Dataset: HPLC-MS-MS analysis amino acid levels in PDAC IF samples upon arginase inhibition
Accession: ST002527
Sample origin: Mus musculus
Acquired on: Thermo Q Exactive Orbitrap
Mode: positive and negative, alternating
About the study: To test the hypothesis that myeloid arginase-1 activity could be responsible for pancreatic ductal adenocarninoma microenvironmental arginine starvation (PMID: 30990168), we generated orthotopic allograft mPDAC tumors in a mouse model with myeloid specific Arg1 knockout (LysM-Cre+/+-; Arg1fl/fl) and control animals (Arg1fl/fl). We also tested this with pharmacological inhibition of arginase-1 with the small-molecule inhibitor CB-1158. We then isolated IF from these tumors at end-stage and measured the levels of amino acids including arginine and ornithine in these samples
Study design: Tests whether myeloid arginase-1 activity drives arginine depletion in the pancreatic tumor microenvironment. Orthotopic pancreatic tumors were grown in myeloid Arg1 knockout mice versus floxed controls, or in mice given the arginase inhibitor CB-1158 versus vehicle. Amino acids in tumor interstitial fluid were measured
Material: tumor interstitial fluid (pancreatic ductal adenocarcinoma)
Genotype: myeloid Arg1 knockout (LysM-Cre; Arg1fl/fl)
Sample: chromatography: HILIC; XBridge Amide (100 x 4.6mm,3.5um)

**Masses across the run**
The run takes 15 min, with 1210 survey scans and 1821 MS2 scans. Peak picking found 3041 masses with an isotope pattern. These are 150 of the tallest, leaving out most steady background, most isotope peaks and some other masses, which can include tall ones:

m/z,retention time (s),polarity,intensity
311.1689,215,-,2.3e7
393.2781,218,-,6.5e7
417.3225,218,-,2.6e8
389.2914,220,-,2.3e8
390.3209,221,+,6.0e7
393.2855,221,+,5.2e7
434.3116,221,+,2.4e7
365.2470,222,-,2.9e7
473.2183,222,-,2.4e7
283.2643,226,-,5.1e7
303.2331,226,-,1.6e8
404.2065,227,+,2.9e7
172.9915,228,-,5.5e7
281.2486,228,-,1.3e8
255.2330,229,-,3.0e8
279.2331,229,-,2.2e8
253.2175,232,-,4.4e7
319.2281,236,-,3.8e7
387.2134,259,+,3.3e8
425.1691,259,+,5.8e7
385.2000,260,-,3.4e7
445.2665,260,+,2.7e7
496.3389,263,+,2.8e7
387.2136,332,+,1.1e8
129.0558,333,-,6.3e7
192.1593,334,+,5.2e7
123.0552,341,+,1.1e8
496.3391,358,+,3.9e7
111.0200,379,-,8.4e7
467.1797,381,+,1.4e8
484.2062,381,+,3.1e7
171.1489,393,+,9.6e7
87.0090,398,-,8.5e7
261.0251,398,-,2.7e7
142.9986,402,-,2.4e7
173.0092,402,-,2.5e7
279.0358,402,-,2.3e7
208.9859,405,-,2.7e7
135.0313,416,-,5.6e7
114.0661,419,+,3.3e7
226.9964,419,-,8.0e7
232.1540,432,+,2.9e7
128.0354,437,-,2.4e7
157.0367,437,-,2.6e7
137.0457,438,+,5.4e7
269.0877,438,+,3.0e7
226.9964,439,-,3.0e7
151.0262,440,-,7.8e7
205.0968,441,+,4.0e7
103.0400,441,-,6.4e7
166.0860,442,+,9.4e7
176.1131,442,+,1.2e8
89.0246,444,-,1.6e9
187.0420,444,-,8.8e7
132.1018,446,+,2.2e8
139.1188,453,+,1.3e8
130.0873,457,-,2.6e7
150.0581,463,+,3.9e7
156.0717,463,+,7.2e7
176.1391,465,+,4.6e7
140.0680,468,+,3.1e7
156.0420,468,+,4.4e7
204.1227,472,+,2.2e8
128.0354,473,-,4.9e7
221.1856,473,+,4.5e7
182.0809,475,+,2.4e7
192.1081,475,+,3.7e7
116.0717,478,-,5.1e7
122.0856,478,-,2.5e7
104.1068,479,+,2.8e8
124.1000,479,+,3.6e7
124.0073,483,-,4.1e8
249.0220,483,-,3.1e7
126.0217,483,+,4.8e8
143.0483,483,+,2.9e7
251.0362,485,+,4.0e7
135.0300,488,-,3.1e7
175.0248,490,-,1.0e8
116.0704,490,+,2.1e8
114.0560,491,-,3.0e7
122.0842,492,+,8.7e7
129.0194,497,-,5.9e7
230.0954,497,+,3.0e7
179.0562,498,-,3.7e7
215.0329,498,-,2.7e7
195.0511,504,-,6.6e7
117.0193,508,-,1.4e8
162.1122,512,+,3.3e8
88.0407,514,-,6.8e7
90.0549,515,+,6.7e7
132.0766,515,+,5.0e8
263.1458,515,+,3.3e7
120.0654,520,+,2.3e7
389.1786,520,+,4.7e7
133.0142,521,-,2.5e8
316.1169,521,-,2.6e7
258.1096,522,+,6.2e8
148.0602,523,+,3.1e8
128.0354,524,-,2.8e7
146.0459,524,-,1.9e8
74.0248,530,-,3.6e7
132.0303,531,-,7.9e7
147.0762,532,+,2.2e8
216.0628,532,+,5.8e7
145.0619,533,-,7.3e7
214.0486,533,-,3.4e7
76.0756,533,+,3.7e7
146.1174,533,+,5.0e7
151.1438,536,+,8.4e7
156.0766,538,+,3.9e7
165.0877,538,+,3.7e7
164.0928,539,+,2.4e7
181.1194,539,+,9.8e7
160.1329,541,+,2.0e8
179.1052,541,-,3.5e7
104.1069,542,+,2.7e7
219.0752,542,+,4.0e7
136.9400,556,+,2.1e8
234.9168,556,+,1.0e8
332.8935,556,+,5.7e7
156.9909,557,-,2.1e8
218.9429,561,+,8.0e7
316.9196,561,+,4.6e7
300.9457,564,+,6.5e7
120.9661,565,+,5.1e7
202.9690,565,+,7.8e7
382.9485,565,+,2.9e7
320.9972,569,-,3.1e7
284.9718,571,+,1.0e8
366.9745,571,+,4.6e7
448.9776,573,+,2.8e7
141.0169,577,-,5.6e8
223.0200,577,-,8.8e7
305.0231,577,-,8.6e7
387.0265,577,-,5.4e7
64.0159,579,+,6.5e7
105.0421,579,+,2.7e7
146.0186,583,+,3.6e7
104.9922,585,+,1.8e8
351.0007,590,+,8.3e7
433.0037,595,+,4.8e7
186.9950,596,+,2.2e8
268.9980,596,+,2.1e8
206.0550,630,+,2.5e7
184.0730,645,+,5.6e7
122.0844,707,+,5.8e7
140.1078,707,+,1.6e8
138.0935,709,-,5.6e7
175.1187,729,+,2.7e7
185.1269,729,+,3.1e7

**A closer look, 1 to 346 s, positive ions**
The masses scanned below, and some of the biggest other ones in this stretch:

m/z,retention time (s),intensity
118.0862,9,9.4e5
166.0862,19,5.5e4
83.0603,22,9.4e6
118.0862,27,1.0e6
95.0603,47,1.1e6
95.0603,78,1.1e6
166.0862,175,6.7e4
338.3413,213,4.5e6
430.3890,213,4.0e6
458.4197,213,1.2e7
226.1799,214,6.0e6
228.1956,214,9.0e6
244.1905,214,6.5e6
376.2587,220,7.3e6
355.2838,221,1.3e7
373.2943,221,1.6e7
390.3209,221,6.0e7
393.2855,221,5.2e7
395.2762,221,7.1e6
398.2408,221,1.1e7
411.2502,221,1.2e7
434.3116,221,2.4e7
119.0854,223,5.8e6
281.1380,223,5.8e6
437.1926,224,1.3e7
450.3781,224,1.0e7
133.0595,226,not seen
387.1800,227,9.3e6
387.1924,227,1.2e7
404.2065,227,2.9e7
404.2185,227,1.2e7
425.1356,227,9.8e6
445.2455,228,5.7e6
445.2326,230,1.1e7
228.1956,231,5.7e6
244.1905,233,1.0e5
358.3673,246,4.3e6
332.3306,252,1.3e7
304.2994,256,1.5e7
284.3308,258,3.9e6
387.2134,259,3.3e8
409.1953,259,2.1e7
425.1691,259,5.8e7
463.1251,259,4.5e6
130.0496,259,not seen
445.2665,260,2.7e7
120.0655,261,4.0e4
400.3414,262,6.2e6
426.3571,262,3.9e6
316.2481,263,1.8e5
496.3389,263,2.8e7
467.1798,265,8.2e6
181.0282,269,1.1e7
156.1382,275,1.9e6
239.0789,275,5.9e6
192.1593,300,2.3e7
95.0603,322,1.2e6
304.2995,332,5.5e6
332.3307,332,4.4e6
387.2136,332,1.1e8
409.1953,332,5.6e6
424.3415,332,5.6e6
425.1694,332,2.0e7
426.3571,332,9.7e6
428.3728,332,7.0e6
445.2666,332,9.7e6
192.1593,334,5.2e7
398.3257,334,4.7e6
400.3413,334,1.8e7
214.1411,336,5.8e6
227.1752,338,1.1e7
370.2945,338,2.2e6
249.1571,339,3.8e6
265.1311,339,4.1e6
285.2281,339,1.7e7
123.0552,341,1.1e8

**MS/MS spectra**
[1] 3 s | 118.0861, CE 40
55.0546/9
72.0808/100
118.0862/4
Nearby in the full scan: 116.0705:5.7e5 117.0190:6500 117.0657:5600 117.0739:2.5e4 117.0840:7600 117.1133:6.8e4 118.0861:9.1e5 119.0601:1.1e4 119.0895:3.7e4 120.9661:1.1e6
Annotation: Composition C5H12NO2+; not identified further. Confidence 1.00. Class: Carboxylic acids and derivatives.
Annotated peaks: 55.0546: C4H7+ (CH5NO2 lost); 72.0808: C4H10N+ (CH2O2 lost); 118.0862: C5H12NO2+ (precursor)

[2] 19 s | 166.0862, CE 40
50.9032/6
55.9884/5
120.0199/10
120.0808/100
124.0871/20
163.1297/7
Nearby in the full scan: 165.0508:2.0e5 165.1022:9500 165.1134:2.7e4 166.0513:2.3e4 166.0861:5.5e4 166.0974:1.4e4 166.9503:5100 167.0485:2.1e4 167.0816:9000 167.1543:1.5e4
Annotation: Ion C9H12NO2+, likely [M+H]+ of C9H11NO2; structure open. Confidence 0.95.
Ranked candidates for C9H11NO2 [M+H]+: Phenylalanine, NC(Cc1ccccc1)C(=O)O: 30%; not listed: 70%
Annotated peaks: 120.0199: C7H4O2+•; 120.0808: C8H10N+ (CH2O2 lost)

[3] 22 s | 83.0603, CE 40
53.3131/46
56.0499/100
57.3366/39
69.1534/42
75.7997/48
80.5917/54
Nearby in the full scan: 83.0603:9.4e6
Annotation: Composition C4H7N2+; not identified further. May be an in-source fragment. Much of the strong signal is not assigned to this ion.

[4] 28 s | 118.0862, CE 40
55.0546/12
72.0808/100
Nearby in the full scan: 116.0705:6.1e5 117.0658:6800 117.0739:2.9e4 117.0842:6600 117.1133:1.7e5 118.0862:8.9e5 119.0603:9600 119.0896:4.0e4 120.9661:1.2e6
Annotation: Composition C5H12NO2+; not identified further. Confidence 1.00. Class: Carboxylic acids and derivatives.
Annotated peaks: 55.0546: C4H7+ (CH5NO2 lost); 72.0808: C4H10N+ (CH2O2 lost)

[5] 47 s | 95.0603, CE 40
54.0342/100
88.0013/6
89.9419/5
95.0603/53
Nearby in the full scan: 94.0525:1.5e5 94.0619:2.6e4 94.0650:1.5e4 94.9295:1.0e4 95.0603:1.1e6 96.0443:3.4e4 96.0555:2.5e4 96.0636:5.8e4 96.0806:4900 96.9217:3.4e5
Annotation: Composition C5H7N2+; not identified further. Confidence 0.98.
Annotated peaks: 54.0342: C3H4N+ (C2H3N lost); 95.0603: C5H7N2+ (precursor)

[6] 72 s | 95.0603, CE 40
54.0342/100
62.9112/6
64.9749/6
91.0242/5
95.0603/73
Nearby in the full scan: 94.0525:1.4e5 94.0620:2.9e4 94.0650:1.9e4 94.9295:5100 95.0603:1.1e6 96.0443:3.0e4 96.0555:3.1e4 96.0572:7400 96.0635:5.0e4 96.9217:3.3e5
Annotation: Composition C5H7N2+; not identified further. Confidence 0.99.
Annotated peaks: 54.0342: C3H4N+ (C2H3N lost); 95.0603: C5H7N2+ (precursor)

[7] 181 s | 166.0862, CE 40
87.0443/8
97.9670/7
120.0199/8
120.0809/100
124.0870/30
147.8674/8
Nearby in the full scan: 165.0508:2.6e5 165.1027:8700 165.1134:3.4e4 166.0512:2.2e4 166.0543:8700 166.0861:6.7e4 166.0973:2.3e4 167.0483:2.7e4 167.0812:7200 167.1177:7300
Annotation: Ion C9H12NO2+, likely [M+H]+ of C9H11NO2; structure open. Confidence 0.95.
Ranked candidates for C9H11NO2 [M+H]+: Phenylalanine, NC(Cc1ccccc1)C(=O)O: 18%; not listed: 82%
Annotated peaks: 87.0443: C4H7O2+ (C5H5N lost); 120.0809: C8H10N+ (CH2O2 lost)

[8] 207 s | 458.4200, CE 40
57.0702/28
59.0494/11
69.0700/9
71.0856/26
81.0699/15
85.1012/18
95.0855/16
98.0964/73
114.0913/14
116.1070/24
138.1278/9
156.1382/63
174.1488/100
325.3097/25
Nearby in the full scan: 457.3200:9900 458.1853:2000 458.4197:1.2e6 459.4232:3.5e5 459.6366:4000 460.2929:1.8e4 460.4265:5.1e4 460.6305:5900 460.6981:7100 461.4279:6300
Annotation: Composition C27H56NO4+; not identified further. Confidence 0.97. Class: Fatty Acyls.
Annotated peaks: 57.0702: C4H9+; 59.0494: C3H7O+; 69.0700: C5H9+; 71.0856: C5H11+; 81.0699: C6H9+; 85.1012: C6H13+; 95.0855: C7H11+; 98.0964: C6H12N+; 114.0913: C6H12NO+; 116.1070: C6H14NO+; 138.1278: C9H16N+; 156.1382: C9H18NO+; 174.1488: C9H20NO2+; 325.3097: C21H41O2+

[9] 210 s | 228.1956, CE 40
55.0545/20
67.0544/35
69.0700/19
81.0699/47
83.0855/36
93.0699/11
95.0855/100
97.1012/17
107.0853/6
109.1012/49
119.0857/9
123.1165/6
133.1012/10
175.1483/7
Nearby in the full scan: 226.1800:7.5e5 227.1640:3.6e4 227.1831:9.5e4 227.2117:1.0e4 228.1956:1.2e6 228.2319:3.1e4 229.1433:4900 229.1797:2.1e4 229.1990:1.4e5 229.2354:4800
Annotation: Composition C13H26NO2+; not identified further. Confidence 1.00. Class: Fatty Acyls.
Annotated peaks: 55.0545: C4H7+; 67.0544: C5H7+; 69.0700: C5H9+; 81.0699: C6H9+; 83.0855: C6H11+; 93.0699: C7H9+; 95.0855: C7H11+; 97.1012: C7H13+; 107.0853: C8H11+; 109.1012: C8H13+; 119.0857: C9H11+; 123.1165: C9H15+; 133.1012: C10H13+; 175.1483: C13H19+ (2 H2O + NH3 lost)

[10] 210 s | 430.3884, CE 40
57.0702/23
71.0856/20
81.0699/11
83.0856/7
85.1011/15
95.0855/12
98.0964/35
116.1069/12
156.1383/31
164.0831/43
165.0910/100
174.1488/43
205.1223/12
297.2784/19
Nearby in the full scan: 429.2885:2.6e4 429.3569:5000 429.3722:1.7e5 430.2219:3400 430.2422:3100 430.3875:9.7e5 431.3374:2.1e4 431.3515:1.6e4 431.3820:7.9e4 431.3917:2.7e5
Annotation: Composition C25H52NO4+; not identified further. Confidence 0.99. Class: Fatty Acyls.
Annotated peaks: 57.0702: C4H9+; 71.0856: C5H11+; 81.0699: C6H9+; 83.0856: C6H11+; 85.1011: C6H13+; 95.0855: C7H11+; 98.0964: C6H12N+; 116.1069: C6H14NO+; 156.1383: C9H18NO+; 165.0910: C10H13O2+; 174.1488: C9H20NO2+; 297.2784: C19H37O2+

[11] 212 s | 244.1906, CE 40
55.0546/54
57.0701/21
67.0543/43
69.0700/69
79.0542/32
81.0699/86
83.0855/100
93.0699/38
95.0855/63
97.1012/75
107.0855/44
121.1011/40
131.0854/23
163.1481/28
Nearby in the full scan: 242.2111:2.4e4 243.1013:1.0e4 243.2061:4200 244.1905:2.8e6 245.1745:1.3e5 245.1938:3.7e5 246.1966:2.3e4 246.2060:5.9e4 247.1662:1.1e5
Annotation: Composition C13H26NO3+; not identified further. Confidence 1.00. Class: Fatty Acyls.
Annotated peaks: 55.0546: C4H7+; 57.0701: C4H9+; 67.0543: C5H7+; 69.0700: C5H9+; 79.0542: C6H7+; 81.0699: C6H9+; 83.0855: C6H11+; 93.0699: C7H9+; 95.0855: C7H11+; 97.1012: C7H13+; 107.0855: C8H11+; 121.1011: C9H13+; 131.0854: C10H11+; 163.1481: C12H19+

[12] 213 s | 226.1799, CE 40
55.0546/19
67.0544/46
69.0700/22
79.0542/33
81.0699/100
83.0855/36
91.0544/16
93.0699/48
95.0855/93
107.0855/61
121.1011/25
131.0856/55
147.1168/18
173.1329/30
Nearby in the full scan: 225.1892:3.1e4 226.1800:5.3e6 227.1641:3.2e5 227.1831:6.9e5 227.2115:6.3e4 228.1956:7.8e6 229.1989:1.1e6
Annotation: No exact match. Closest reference: Brassylic acid, O=C(O)CCCCCCCCCCCC(=O)O ([M+H-H2O]+ 227.1642), shifted by -0.9840 (+HN -O). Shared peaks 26, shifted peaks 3. Ion formula C13H24NO2+. The formula is firmer than the structure.
Annotated peaks: 79.0542: C6H7+; 81.0699: C6H9+; 83.0855: C6H11+; 91.0544: C7H7+; 93.0699: C7H9+; 95.0855: C7H11+; 107.0855: C8H11+; 121.1011: C9H13+; 131.0856: C10H11+; 147.1168: C11H15+; 173.1329: C13H17+ (2 H2O + NH3 lost)

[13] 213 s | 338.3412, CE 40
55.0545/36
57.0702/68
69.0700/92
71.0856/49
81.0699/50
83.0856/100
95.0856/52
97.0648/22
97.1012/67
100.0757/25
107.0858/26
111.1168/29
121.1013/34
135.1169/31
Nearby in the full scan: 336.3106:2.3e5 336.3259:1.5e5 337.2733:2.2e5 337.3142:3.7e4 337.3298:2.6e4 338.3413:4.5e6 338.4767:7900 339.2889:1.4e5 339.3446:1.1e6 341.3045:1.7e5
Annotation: FA 22:1 amide, C22H43NO, [M+H]+ (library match). Compound class: fatty acid amide.
Annotated peaks: 55.0545: C4H7+; 57.0702: C4H9+; 69.0700: C5H9+; 71.0856: C5H11+; 81.0699: C6H9+; 83.0856: C6H11+; 95.0856: C7H11+; 97.0648: C6H9O+; 97.1012: C7H13+; 100.0757: C5H10NO+; 107.0858: C8H11+; 111.1168: C8H15+; 121.1013: C9H13+; 135.1169: C10H15+

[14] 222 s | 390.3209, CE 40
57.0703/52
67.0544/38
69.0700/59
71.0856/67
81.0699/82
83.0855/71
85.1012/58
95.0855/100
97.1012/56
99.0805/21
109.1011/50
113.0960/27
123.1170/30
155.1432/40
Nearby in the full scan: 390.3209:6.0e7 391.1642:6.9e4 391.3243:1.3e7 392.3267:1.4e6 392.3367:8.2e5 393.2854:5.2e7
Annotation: Composition C21H44NO5+; not identified further. Confidence 0.99.
Annotated peaks: 57.0703: C4H9+; 67.0544: C5H7+; 69.0700: C5H9+; 71.0856: C5H11+; 81.0699: C6H9+; 83.0855: C6H11+; 85.1012: C6H13+; 95.0855: C7H11+; 97.1012: C7H13+; 99.0805: C6H11O+; 109.1011: C8H13+; 113.0960: C7H13O+; 123.1170: C9H15+; 155.1432: C10H19O+

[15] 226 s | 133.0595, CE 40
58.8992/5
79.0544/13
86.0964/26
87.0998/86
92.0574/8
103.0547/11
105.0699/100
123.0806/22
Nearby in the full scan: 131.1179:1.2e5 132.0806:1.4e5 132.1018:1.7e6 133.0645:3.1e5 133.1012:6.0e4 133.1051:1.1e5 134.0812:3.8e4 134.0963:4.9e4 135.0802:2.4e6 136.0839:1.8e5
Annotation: No formula scored well. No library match.

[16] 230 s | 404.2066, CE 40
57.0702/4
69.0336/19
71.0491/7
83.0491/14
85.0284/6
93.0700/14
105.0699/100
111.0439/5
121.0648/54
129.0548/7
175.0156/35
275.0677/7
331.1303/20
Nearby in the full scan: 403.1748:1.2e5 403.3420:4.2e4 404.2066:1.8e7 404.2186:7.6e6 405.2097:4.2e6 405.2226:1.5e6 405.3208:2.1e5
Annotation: Ion C22H30NO6+, likely [M+NH4]+ of C22H26O6; structure open. Confidence 0.94.
Ranked candidates for C22H26O6 [M+NH4]+: Cc1ccc(C2OC3COC(c4ccc(C)cc4)OC3C(C(O)CO)O2)cc1: 47%; Cc1ccc(C2OCC(C(O)C(O)C3COC(c4ccc(C)cc4)O3)O2)cc1: 9%; Cc1ccccc1C1OC2COC(c3ccccc3C)OC2C(C(O)CO)O1: 4%; Cc1ccc(C2OCC(C3OC(c4ccc(C)cc4)OC3C(O)CO)O2)cc1: 3%; not listed: 37%
Annotated peaks: 57.0702: C4H9+; 69.0336: C4H5O+; 71.0491: C4H7O+; 83.0491: C5H7O+; 85.0284: C4H5O2+; 93.0700: C7H9+; 105.0699: C8H9+; 111.0439: C6H7O2+; 121.0648: C8H9O+; 129.0548: C6H9O3+

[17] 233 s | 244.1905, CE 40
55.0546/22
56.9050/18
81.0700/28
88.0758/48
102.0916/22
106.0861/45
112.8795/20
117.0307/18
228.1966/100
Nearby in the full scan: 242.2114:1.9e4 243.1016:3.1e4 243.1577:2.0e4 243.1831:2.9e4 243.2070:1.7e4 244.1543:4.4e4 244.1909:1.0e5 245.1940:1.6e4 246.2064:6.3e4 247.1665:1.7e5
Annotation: Ion formula probably C13H26NO3+. Confidence 0.71.
Annotated peaks: 55.0546: C4H7+; 81.0700: C6H9+; 88.0758: C4H10NO+; 102.0916: C5H12NO+; 106.0861: C4H12NO2+

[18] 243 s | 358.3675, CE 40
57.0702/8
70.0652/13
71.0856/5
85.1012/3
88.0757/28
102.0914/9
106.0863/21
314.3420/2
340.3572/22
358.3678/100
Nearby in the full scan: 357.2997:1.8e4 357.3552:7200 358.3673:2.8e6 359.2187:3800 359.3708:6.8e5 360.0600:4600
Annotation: Composition C22H48NO2+; not identified further. Confidence 1.00.
Annotated peaks: 57.0702: C4H9+; 71.0856: C5H11+; 85.1012: C6H13+; 314.3420: C20H44NO+ (C2H4O lost); 340.3572: C22H46NO+ (H2O lost); 358.3678: C22H48NO2+ (precursor)

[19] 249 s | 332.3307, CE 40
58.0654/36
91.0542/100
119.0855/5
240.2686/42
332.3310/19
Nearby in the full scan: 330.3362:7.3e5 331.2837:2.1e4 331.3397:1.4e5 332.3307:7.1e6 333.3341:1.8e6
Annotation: Composition C23H42N+; not identified further. Confidence 1.00. Class: Benzene and substituted derivatives.
Annotated peaks: 58.0654: C3H8N+; 91.0542: C7H7+; 119.0855: C9H11+; 240.2686: C16H34N+ (C7H8 lost); 332.3310: C23H42N+ (precursor)

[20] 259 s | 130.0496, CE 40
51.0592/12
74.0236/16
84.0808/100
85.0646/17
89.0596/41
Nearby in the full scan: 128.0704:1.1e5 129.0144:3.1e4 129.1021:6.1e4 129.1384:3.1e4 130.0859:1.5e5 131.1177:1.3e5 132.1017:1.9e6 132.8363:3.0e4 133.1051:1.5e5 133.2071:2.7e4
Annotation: Ion formula probably C5H8NO3+. Much of the strong signal is not assigned to this ion.

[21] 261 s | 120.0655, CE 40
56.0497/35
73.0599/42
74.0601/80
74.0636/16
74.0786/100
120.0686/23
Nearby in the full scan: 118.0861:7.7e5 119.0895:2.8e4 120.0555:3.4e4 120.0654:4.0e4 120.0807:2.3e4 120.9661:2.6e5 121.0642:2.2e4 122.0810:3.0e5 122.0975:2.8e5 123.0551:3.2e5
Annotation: Composition C4H10NO3+; not identified further. The spectrum may be mixed.

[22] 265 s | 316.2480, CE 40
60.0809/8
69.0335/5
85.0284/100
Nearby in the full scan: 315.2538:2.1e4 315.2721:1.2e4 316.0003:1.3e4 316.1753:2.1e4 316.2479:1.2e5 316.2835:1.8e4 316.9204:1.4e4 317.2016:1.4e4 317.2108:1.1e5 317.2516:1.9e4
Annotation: Lipid CAR 10:0 (C17H33NO4, [M+H]+), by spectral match. (acylcarnitine).
Annotated peaks: 60.0809: C3H10N+; 85.0284: C4H5O2+

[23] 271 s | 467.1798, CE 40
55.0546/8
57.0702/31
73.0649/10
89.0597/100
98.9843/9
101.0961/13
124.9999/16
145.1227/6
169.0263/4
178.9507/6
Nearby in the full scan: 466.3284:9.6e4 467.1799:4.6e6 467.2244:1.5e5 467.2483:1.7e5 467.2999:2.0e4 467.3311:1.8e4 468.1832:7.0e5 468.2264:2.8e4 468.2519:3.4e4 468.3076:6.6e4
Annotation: Ion C16H37O11P2+, likely [M+H]+ of C16H36O11P2; structure open. Confidence 0.83. Class: Organic phosphoric acids and derivatives.
Ranked candidates for C16H36O11P2 [M+H]+: CCCCOCCOCCOP(=O)(O)OP(=O)(O)OCCOCCOCCCC (in silico): 20%; not listed: 80%
Annotated peaks: 55.0546: C4H7+; 57.0702: C4H9+; 73.0649: C4H9O+; 89.0597: C4H9O2+; 98.9843: H4O4P+; 101.0961: C6H13O+; 124.9999: C2H6O4P+; 145.1227: C8H17O2+; 169.0263: C4H10O5P+

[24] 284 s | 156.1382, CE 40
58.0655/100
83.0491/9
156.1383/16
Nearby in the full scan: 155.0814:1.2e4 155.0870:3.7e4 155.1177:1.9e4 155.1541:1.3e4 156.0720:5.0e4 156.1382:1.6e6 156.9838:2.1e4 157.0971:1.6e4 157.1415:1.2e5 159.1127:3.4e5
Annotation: Likely Triacetonamine, CC1(C)CC(=O)CC(C)(C)N1 (C9H17NO, [M+H]+). Confidence 0.85. Class: Piperidines.
Ranked candidates for C9H17NO [M+H]+: Triacetonamine, CC1(C)CC(=O)CC(C)(C)N1: 85%; not listed: 15%
Annotated peaks: 58.0655: C3H8N+ (C6H10O lost); 83.0491: C5H7O+ (C4H11N lost); 156.1383: C9H18NO+ (precursor)

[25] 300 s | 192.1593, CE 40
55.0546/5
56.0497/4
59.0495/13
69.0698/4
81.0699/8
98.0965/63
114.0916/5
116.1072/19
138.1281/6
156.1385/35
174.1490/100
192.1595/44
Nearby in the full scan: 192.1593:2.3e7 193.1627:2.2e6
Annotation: [M+H]+ of Triisopropanolamine (C9H21NO3); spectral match. CC(O)CN(CC(C)O)CC(C)O.
Annotated peaks: 59.0495: C3H7O+; 81.0699: C6H9+; 98.0965: C6H12N+; 114.0916: C6H12NO+; 116.1072: C6H14NO+ (C3H8O2 lost); 138.1281: C9H16N+ (3 H2O lost); 156.1385: C9H18NO+ (2 H2O lost); 174.1490: C9H20NO2+ (H2O lost); 192.1595: C9H22NO3+ (precursor)

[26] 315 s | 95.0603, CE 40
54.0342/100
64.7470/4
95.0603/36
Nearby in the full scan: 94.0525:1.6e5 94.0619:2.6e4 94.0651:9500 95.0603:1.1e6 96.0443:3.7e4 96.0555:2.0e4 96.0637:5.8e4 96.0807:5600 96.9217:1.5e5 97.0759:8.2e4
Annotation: Composition C5H7N2+; not identified further. This scan alone may not settle the call. Confidence 0.97.
Annotated peaks: 54.0342: C3H4N+ (C2H3N lost); 95.0603: C5H7N2+ (precursor)

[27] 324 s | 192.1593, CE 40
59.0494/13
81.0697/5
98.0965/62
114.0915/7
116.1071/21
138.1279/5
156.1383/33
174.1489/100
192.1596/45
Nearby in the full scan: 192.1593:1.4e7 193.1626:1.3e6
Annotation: [M+H]+ of Triisopropanolamine (C9H21NO3); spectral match. CC(O)CN(CC(C)O)CC(C)O.
Annotated peaks: 59.0494: C3H7O+; 81.0697: C6H9+; 98.0965: C6H12N+; 114.0915: C6H12NO+; 116.1071: C6H14NO+ (C3H8O2 lost); 138.1279: C9H16N+ (3 H2O lost); 156.1383: C9H18NO+ (2 H2O lost); 174.1489: C9H20NO2+ (H2O lost); 192.1596: C9H22NO3+ (precursor)

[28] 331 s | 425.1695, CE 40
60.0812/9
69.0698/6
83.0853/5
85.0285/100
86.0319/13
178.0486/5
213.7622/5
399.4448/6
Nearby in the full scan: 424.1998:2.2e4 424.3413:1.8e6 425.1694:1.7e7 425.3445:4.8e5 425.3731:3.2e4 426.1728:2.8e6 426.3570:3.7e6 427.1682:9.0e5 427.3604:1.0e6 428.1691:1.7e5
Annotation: Tentatively bis[2-(2-butoxyethoxy)ethyl] hydrogen phosphate, CCCCOCCOCCOP(=O)(O)OCCOCCOCCCC (C16H35O8P, [M+K]+). Confidence 0.64. Class: Organic phosphoric acids and derivatives. Another ion of the same compound would help confirm this.
Annotated peaks: 69.0698: C5H9+; 83.0853: C6H11+; 85.0285: C4H5O2+

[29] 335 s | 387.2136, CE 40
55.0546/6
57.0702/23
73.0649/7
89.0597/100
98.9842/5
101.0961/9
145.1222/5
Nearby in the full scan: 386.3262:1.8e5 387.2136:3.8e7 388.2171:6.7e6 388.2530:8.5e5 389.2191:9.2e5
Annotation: Comes out with scan 28, and the two masses fit one molecule, C16H35O8P, as [M+K]+ there and [M+H]+ here. Tentatively bis[2-(2-butoxyethoxy)ethyl] hydrogen phosphate, CCCCOCCOCCOP(=O)(O)OCCOCCOCCCC (C16H35O8P, [M+H]+). Confidence 0.70. Class: Organic phosphoric acids and derivatives.
Ranked candidates for C16H35O8P [M+H]+: bis[2-(2-butoxyethoxy)ethyl] hydrogen phosphate, CCCCOCCOCCOP(=O)(O)OCCOCCOCCCC: 70%; not listed: 30%
Annotated peaks: 55.0546: C4H7+; 57.0702: C4H9+; 73.0649: C4H9O+; 89.0597: C4H9O2+; 98.9842: H4O4P+; 101.0961: C6H13O+; 145.1222: C8H17O2+

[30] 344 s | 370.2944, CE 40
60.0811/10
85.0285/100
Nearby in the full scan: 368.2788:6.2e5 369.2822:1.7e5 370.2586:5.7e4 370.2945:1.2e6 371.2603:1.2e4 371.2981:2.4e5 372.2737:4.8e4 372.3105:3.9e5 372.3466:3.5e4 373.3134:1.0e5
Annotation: Composition C21H40NO4+; not identified further. Confidence 1.00. Class: Fatty Acyls.
Annotated peaks: 60.0811: C3H10N+; 85.0285: C4H5O2+

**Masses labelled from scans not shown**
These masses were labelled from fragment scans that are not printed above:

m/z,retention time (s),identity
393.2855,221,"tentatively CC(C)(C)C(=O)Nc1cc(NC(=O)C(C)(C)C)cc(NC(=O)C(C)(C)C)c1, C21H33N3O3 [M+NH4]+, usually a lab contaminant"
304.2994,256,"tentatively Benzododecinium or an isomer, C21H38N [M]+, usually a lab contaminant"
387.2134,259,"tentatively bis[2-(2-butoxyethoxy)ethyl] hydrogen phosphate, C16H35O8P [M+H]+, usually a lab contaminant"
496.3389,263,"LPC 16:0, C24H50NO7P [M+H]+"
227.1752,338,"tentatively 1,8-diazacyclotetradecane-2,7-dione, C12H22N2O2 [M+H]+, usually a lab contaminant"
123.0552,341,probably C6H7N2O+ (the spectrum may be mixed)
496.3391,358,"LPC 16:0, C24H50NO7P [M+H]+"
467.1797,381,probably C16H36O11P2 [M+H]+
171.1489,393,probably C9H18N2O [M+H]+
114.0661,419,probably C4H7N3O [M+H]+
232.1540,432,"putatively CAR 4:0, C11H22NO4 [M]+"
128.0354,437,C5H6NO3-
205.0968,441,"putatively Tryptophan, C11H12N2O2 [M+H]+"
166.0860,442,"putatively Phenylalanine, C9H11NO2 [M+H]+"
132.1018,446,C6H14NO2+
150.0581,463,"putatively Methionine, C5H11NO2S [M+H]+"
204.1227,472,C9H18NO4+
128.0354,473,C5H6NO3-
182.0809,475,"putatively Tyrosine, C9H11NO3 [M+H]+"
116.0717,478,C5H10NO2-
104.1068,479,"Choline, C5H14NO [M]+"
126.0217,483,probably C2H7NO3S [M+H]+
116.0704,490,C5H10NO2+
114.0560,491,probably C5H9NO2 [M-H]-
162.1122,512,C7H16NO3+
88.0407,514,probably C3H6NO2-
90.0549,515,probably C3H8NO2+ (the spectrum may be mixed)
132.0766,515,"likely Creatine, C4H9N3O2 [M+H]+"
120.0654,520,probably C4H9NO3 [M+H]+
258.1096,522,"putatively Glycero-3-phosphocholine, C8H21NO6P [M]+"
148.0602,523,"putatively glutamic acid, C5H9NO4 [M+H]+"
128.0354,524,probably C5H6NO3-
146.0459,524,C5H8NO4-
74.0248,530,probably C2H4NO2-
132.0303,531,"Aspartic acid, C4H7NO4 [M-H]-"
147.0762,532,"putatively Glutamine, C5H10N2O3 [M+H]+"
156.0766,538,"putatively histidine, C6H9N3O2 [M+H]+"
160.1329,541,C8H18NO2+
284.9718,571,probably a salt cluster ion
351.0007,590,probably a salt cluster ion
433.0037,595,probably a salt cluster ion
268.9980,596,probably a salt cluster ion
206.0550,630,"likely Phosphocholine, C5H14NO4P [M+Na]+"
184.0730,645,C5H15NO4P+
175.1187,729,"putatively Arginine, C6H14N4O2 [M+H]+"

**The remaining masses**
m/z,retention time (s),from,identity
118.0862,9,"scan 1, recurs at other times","C5H12NO2+ (perhaps background, or a peak's tail)"
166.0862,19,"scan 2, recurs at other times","probably C9H11NO2 [M+H]+ (perhaps background, or a peak's tail)"
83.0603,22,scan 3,probably C4H7N2+ (the spectrum may be mixed)
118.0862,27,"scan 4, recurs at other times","C5H12NO2+ (perhaps background, or a peak's tail)"
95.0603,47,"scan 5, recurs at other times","C5H7N2+ (perhaps background, or a peak's tail)"
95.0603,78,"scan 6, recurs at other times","C5H7N2+ (perhaps background, or a peak's tail)"
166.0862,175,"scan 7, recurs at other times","probably C9H11NO2 [M+H]+ (perhaps background, or a peak's tail)"
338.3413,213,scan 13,"putatively FA 22:1 amide, C22H43NO [M+H]+, usually a lab contaminant"
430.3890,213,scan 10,C25H52NO4+
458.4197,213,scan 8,C27H56NO4+
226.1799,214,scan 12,C13H24NO2+
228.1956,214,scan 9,C13H26NO2+
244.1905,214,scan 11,C13H26NO3+
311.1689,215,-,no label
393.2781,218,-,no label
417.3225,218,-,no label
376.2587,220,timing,"probably [M+H]+ of the molecule that gives 393.2855 (C21H33N3O3), usually a lab contaminant"
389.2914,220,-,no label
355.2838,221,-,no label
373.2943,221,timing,probably [M+H]+ of the molecule that gives 390.3209 (C21H40O5)
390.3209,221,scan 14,"C21H44NO5+, which with 373.2943, 395.2762 and 411.2502 fits [M+NH4]+ of C21H40O5"
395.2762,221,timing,probably [M+Na]+ of the molecule that gives 390.3209 (C21H40O5)
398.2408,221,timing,"probably [M+Na]+ of the molecule that gives 393.2855 (C21H33N3O3), usually a lab contaminant"
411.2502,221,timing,probably [M+K]+ of the molecule that gives 390.3209 (C21H40O5)
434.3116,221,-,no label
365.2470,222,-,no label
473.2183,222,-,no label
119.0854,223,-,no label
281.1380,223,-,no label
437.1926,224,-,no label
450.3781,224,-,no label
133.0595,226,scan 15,no label
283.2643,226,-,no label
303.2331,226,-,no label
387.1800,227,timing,probably [M+H]+ of the molecule that gives 404.2065 (C22H26O6)
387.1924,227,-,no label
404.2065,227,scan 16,probably C22H26O6 [M+NH4]+
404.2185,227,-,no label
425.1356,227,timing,probably [M+K]+ of the molecule that gives 404.2065 (C22H26O6)
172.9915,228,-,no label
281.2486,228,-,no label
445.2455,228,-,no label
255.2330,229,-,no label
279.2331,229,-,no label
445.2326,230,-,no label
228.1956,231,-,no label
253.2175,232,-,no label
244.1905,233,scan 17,tentatively C13H26NO3+
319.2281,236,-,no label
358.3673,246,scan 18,C22H48NO2+
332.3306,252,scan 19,C23H42N+
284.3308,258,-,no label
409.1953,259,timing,"probably [M+Na]+ of the molecule that gives 387.2134 (C16H35O8P), usually a lab contaminant"
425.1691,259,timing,"probably [M+K]+ of the molecule that gives 387.2134 (C16H35O8P), usually a lab contaminant"
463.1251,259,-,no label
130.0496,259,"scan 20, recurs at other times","tentatively C5H8NO3+ (the spectrum may be mixed) (not in the survey scan, so doubtful) (perhaps background, or a peak's tail)"
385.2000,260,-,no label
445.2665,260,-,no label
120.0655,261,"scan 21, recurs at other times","probably C4H10NO3+ (the spectrum may be mixed) (perhaps background, or a peak's tail)"
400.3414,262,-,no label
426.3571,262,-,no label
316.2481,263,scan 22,"putatively CAR 10:0, C17H33NO4 [M+H]+"
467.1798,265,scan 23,probably C16H36O11P2 [M+H]+
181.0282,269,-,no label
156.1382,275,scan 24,"likely Triacetonamine, C9H17NO [M+H]+, usually a lab contaminant"
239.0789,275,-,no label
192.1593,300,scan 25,"putatively Triisopropanolamine, C9H21NO3 [M+H]+, usually a lab contaminant"
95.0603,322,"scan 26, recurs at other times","probably C5H7N2+ (perhaps background, or a peak's tail)"
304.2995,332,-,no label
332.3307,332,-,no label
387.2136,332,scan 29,"tentatively bis[2-(2-butoxyethoxy)ethyl] hydrogen phosphate, C16H35O8P [M+H]+, usually a lab contaminant"
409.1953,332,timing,"probably [M+Na]+ of the molecule that gives 387.2136 (C16H35O8P), usually a lab contaminant"
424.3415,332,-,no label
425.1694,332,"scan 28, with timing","probably [M+K]+ of the molecule that gives 387.2136 (C16H35O8P), usually a lab contaminant"
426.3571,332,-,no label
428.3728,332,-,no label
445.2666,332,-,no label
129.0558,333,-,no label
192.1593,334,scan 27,"putatively Triisopropanolamine, C9H21NO3 [M+H]+, usually a lab contaminant"
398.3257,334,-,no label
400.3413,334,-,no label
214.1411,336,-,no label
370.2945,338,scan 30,C21H40NO4+
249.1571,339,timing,"probably [M+Na]+ of the molecule that gives 227.1752 (tentatively 1,8-diazacyclotetradecane-2,7-dione), usually a lab contaminant"
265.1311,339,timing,"probably [M+K]+ of the molecule that gives 227.1752 (tentatively 1,8-diazacyclotetradecane-2,7-dione), usually a lab contaminant"
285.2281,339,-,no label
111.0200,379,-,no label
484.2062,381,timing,probably [M+NH4]+ of the molecule that gives 467.1797 (C16H36O11P2)
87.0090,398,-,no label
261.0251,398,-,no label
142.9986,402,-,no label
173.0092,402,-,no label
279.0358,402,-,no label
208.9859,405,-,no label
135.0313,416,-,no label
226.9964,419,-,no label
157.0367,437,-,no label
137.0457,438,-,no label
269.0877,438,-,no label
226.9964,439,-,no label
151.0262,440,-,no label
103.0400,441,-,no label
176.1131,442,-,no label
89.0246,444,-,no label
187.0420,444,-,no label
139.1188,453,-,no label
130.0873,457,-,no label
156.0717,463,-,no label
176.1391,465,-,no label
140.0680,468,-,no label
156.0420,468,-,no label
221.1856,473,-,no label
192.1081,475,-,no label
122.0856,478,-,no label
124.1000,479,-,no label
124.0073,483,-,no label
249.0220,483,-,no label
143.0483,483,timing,probably [M+NH4]+ of the molecule that gives 126.0217 (C2H7NO3S)
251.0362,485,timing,probably [2M+H]+ of the molecule that gives 126.0217 (C2H7NO3S)
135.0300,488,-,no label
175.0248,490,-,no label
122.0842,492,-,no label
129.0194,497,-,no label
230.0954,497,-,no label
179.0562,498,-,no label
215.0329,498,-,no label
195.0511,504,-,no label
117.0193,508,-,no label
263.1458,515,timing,probably [2M+H]+ of the molecule that gives 132.0766 (likely Creatine)
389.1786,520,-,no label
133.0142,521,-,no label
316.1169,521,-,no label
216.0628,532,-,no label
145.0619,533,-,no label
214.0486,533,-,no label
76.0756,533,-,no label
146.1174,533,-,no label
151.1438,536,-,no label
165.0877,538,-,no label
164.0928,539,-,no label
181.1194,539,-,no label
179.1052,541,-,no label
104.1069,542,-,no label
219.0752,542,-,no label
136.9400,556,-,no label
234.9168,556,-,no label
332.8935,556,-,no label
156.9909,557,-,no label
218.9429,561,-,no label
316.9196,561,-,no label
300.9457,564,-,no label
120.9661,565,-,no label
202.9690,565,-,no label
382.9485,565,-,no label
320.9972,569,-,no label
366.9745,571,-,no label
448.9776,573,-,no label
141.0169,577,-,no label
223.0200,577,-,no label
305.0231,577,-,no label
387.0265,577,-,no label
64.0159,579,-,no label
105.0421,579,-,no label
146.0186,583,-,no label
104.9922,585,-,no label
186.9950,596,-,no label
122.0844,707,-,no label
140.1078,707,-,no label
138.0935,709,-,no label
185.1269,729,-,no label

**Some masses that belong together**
- At 221 s, 3 masses probably come from one molecule, tentatively CC(C)(C)C(=O)Nc1cc(NC(=O)C(C)(C)C)cc(NC(=O)C(C)(C)C)c1 (C21H33N3O3), usually a lab contaminant: 393.2855 [M+NH4]+, 376.2587 [M+H]+ and 398.2408 [M+Na]+.
- At 221 s, 4 masses probably come from one molecule, C21H40O5: 390.3209 [M+NH4]+, 373.2943 [M+H]+, 395.2762 [M+Na]+ and 411.2502 [M+K]+.
- At 227 s, 3 masses probably come from one molecule, C22H26O6: 404.2065 [M+NH4]+, 387.1800 [M+H]+ and 425.1356 [M+K]+.
- At 259 s, 3 masses probably come from one molecule, tentatively bis[2-(2-butoxyethoxy)ethyl] hydrogen phosphate (C16H35O8P), usually a lab contaminant: 387.2134 [M+H]+, 409.1953 [M+Na]+ and 425.1691 [M+K]+.
- At 332 s, 3 masses probably come from one molecule, tentatively bis[2-(2-butoxyethoxy)ethyl] hydrogen phosphate (C16H35O8P), usually a lab contaminant: 387.2136 [M+H]+, 409.1953 [M+Na]+ and 425.1694 [M+K]+.
- At 338 s, 3 masses probably come from one molecule, tentatively 1,8-diazacyclotetradecane-2,7-dione (C12H22N2O2), usually a lab contaminant: 227.1752 [M+H]+, 249.1571 [M+Na]+ and 265.1311 [M+K]+.
- At 381 s, 2 masses probably come from one molecule, C16H36O11P2: 467.1797 [M+H]+ and 484.2062 [M+NH4]+.
- At 483 s, 3 masses probably come from one molecule, C2H7NO3S: 126.0217 [M+H]+, 143.0483 [M+NH4]+ and 251.0362 [2M+H]+.
- At 515 s, 2 masses probably come from one molecule, likely Creatine (C4H9N3O2): 132.0766 [M+H]+ and 263.1458 [2M+H]+.